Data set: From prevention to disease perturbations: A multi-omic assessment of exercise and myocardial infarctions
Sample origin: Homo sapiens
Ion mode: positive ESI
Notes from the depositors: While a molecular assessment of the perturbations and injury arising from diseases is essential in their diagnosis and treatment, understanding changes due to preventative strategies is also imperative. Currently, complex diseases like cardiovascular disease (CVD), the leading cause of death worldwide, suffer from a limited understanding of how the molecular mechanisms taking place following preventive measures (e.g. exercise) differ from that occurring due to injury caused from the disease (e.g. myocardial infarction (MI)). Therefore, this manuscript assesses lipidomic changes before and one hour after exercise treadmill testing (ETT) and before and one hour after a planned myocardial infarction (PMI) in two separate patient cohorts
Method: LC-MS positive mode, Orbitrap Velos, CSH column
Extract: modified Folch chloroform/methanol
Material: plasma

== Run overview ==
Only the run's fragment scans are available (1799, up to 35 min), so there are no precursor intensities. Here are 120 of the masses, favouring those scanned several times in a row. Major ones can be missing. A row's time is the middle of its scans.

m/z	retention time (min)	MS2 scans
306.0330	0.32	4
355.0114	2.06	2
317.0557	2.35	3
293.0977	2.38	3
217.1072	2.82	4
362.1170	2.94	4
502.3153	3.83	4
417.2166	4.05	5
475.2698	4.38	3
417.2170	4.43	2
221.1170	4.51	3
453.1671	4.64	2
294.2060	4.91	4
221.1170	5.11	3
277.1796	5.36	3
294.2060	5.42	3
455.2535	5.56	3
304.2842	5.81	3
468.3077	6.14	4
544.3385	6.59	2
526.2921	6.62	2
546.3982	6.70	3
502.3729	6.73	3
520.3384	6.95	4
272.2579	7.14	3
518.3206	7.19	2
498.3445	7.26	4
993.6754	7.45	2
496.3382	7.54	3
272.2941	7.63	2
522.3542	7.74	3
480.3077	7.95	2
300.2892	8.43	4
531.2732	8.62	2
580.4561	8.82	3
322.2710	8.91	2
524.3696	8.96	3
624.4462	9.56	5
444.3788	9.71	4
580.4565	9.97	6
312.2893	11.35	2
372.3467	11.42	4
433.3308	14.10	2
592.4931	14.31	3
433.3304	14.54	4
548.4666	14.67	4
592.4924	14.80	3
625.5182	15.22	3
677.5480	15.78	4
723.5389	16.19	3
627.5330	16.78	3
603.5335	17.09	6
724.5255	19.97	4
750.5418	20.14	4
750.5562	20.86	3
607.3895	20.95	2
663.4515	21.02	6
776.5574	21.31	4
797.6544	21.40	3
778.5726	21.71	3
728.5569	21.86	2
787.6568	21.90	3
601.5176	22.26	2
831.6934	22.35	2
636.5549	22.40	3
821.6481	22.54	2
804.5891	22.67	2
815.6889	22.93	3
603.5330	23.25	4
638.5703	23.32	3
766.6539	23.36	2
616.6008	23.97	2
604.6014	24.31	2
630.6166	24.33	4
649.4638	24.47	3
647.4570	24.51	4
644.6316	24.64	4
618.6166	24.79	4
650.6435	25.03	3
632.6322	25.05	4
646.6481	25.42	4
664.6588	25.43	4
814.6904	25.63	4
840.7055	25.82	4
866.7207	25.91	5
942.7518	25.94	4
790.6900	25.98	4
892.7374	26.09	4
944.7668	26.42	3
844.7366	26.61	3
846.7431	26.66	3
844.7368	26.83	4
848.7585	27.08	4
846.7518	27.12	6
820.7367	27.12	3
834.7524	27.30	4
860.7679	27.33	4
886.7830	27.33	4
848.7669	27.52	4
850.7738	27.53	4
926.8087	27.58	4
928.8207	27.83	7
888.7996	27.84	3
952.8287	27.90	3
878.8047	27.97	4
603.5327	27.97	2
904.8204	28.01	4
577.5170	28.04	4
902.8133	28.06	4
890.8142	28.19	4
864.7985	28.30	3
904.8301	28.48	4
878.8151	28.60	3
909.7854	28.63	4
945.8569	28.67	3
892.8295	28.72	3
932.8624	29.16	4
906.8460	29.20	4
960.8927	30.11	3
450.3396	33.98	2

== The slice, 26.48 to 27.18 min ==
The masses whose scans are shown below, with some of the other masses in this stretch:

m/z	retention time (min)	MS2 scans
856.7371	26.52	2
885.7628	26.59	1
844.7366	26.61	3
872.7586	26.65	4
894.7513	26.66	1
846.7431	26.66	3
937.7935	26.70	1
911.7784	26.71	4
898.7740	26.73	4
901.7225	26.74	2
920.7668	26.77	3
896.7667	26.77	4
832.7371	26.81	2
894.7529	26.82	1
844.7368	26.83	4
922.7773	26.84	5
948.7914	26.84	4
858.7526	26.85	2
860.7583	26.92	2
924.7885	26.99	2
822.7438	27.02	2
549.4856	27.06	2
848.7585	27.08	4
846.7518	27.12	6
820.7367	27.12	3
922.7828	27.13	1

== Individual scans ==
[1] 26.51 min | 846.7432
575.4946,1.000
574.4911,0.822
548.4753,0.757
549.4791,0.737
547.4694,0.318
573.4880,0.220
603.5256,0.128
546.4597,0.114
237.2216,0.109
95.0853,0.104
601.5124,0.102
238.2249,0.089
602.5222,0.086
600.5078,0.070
Tentative composition C53H98NO6+. What was isolated is the M+2 isotope of that ion.

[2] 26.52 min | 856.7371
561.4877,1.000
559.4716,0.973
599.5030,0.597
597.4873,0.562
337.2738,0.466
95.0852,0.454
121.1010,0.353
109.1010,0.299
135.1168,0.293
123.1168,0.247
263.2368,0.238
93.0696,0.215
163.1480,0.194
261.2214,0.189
Lipid: TG 51:5 (C54H94O6, [M+NH4]+).
Annotated peaks: 93.0696 C7H9+; 95.0852 C7H11+; 109.1010 C8H13+; 121.1010 C9H13+; 123.1168 C9H15+; 135.1168 C10H15+; 163.1480 C12H19+; 261.2214 C18H29O+; 263.2368 C18H31O+; 337.2738 C21H37O3+; 559.4716 C36H63O4+; 561.4877 C36H65O4+; 597.4873 C39H65O4+; 599.5030 C39H67O4+

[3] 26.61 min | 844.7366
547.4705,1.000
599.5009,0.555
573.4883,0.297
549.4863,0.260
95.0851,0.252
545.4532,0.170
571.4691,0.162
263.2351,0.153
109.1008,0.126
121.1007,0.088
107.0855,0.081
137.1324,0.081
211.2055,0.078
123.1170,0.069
[M+NH4]+ of TG 50:4, C53H94O6 (rule-based lipid annotation).
Annotated peaks: 95.0851 C7H11+; 107.0855 C8H11+; 109.1008 C8H13+; 121.1007 C9H13+; 123.1170 C9H15+; 137.1324 C10H17+; 211.2055 C14H27O+; 547.4705 C35H63O4+; 549.4863 C35H65O4+; 573.4883 C37H65O4+; 599.5009 C39H67O4+

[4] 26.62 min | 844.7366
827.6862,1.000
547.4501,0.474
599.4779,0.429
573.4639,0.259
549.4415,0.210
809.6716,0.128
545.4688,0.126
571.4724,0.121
Ion formula C53H98NO6+; adduct and structure open. This scan alone may not settle the call. Much of the strong signal is not assigned to this ion.

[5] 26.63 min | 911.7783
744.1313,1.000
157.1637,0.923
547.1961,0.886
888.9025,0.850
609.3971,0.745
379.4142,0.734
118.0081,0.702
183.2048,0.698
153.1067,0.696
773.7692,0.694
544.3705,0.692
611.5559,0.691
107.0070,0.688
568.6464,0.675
Tentative composition C57H103N2O6+. This ion alone may not settle the call.

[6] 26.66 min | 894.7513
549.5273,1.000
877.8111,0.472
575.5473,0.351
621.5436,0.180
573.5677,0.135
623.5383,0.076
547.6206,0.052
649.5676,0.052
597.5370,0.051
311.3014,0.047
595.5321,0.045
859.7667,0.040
Ion formula C57H100NO6+; adduct and structure open. (p = 0.98). Class: Glycerolipids. This scan alone may not settle the call.
Annotated peaks: 549.5273 C39H67N+•; 621.5436 C39H73O5+; 623.5383 C42H71O3+

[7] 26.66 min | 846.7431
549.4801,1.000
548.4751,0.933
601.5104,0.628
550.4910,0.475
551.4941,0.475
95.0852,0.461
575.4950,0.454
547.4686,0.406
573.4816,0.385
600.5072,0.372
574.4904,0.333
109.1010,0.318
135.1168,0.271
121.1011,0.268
Ion formula C53H98NO6+; adduct and structure open. What was isolated is the M+2 isotope of that ion.

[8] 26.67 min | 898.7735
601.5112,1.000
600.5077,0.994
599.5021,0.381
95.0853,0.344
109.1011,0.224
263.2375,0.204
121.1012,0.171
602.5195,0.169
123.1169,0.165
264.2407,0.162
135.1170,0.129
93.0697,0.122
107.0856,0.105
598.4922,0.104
Ion formula C57H102NO6+; adduct and structure open. What was isolated is the M+2 isotope of that ion.

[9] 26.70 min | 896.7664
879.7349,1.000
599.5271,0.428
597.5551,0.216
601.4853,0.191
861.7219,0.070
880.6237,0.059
Ion formula C57H102NO6+; adduct and structure open. This scan alone may not settle the call.

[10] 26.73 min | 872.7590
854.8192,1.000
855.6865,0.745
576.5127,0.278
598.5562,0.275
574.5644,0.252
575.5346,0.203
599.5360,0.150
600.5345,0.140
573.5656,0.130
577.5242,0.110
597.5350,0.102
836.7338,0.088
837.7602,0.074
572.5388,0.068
Ion formula C55H100NO6+; adduct and structure open. What was isolated is the M+2 isotope of that ion.

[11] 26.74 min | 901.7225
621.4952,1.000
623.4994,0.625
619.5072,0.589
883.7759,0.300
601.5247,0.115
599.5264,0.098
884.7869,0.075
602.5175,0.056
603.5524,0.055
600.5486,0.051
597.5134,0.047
Ion formula C57H98NaO6+; adduct and structure open. This scan alone may not settle the call.

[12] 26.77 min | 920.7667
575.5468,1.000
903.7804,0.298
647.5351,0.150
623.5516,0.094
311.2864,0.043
Ion formula C59H102NO6+; adduct and structure open. This scan alone may not settle the call.

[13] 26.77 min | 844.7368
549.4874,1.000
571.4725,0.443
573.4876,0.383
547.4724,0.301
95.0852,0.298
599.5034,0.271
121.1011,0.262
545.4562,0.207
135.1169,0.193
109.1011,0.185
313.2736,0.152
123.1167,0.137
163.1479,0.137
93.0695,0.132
triacylglycerol; TG 50:4; C53H94O6; [M+NH4]+.
Annotated peaks: 93.0695 C7H9+; 95.0852 C7H11+; 109.1011 C8H13+; 121.1011 C9H13+; 123.1167 C9H15+; 135.1169 C10H15+; 163.1479 C12H19+; 313.2736 C19H37O3+; 545.4562 C35H61O4+; 547.4724 C35H63O4+; 549.4874 C35H65O4+; 571.4725 C37H63O4+; 573.4876 C37H65O4+; 599.5034 C39H67O4+

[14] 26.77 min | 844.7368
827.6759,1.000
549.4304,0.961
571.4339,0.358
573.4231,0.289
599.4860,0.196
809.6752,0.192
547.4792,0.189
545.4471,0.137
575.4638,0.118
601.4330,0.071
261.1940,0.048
Ion formula C53H98NO6+; adduct and structure open. Much of the strong signal is not assigned to this ion.

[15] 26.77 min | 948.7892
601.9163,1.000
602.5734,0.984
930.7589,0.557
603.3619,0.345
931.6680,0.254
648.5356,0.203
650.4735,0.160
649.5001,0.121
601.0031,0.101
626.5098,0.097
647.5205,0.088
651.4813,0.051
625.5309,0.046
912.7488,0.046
Tentative composition C61H104NO6+. What was isolated is the M+2 isotope of that ion.

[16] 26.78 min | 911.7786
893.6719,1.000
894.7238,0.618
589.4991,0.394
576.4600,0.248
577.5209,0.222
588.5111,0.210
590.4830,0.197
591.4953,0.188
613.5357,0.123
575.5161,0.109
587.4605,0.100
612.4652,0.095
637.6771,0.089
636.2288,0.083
Tentative composition C57H103N2O6+. This ion alone may not settle the call.

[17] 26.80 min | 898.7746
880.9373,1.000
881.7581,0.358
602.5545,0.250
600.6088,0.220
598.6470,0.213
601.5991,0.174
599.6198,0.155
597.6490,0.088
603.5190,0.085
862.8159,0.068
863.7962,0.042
Tentative composition C57H102NO6+. What was isolated is the M+2 isotope of that ion.

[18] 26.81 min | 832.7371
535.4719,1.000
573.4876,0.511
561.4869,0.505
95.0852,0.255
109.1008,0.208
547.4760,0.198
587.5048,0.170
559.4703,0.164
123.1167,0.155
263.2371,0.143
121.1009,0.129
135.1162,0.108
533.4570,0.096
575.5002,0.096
[M+NH4]+ of TG 49:3, C52H94O6 (rule-based lipid annotation).
Annotated peaks: 95.0852 C7H11+; 109.1008 C8H13+; 121.1009 C9H13+; 123.1167 C9H15+; 135.1162 C10H15+; 263.2371 C18H31O+; 533.4570 C34H61O4+; 535.4719 C34H63O4+; 559.4703 C36H63O4+; 561.4869 C36H65O4+; 573.4876 C37H65O4+; 587.5048 C38H67O4+

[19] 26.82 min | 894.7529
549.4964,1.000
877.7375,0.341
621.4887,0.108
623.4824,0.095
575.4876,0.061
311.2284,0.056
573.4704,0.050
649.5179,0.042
Ion formula C57H100NO6+; adduct and structure open.

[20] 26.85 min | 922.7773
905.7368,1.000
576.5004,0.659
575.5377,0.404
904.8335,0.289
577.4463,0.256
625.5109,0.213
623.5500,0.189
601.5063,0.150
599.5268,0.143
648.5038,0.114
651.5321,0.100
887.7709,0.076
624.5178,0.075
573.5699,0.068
Tentative composition C59H102NO6+. What was isolated is the M+2 isotope of that ion. (p = 0.63)

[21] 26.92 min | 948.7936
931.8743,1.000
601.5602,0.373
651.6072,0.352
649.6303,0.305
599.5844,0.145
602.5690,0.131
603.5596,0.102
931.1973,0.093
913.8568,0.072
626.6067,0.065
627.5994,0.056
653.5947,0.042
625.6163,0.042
Tentative composition C61H104NO6+. What was isolated is the M+2 isotope of that ion.

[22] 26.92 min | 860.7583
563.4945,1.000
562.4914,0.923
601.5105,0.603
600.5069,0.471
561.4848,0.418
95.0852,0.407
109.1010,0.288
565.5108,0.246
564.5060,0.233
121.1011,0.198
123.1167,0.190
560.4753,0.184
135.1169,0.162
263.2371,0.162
Tentative composition C54H100NO6+. What was isolated is the M+2 isotope of that ion.

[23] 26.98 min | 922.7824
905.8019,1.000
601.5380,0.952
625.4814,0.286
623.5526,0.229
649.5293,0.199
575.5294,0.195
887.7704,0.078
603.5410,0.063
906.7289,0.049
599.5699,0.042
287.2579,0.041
Tentative composition C59H104NO6+. (p = 0.80).
Annotated peaks: 287.2579 C17H35O3+; 601.5380 C36H73O6+; 625.4814 C40H65O5+; 649.5293 C39H71NO6+•

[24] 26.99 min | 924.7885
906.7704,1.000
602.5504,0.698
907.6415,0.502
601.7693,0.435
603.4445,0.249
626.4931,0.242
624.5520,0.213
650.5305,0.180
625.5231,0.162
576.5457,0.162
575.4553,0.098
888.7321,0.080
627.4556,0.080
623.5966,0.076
Tentative composition C59H104NO6+. What was isolated is the M+2 isotope of that ion.

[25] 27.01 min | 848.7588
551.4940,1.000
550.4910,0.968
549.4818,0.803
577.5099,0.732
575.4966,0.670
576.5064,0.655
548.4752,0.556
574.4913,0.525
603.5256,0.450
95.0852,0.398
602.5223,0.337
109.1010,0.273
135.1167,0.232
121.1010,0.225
Ion formula C53H100NO6+; adduct and structure open. What was isolated is the M+2 isotope of that ion.

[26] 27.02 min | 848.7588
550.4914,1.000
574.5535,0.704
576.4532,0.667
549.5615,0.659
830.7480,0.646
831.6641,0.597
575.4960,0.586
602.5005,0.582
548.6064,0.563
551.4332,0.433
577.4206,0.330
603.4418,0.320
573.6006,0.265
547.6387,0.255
Ion formula C53H100NO6+; adduct and structure open. What was isolated is the M+2 isotope of that ion.

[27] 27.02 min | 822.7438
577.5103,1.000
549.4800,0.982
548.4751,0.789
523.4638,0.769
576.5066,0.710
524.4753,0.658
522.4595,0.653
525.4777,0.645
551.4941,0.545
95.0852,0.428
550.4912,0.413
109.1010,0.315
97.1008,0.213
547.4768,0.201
Ion formula C51H98NO6+; adduct and structure open. What was isolated is the M+2 isotope of that ion.

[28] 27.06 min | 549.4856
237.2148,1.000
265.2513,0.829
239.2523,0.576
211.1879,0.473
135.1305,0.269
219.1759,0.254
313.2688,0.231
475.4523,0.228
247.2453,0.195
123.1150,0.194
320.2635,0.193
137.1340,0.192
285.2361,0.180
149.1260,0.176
Ion formula C35H65O4+; adduct and structure open. This scan alone may not settle the call.

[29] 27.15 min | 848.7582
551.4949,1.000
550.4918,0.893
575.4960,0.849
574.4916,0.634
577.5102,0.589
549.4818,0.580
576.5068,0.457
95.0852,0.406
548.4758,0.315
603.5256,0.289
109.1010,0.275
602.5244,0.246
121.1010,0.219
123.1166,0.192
Tentative composition C53H100NO6+. What was isolated is the M+2 isotope of that ion.

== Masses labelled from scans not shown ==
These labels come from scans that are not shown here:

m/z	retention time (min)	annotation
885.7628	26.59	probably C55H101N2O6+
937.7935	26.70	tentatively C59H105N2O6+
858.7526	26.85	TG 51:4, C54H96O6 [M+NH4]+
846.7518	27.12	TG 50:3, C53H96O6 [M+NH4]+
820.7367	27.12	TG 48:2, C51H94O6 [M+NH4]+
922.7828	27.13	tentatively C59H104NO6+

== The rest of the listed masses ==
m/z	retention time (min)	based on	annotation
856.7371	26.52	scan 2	TG 51:5, C54H94O6 [M+NH4]+
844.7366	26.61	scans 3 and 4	TG 50:4, C53H94O6 [M+NH4]+
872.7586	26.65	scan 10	perhaps an isotope peak of C55H100NO6+
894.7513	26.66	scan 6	probably C57H100NO6+
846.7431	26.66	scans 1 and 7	perhaps an isotope peak of C53H98NO6+
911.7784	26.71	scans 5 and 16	tentatively C57H103N2O6+
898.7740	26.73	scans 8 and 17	perhaps an isotope peak of C57H102NO6+
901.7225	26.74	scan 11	probably C57H98NaO6+
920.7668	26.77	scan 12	probably C59H102NO6+
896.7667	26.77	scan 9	probably C57H102NO6+
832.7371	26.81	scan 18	TG 49:3, C52H94O6 [M+NH4]+
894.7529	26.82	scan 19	probably C57H100NO6+
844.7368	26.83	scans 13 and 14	TG 50:4, C53H94O6 [M+NH4]+
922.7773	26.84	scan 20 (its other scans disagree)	perhaps an isotope peak of C59H102NO6+
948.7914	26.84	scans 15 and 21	perhaps an isotope peak of C61H104NO6+
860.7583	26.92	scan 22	perhaps an isotope peak of C54H100NO6+
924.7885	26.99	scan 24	perhaps an isotope peak of C59H104NO6+
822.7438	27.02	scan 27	perhaps an isotope peak of C51H98NO6+
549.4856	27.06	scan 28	probably C35H65O4+
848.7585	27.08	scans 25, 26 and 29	perhaps an isotope peak of C53H100NO6+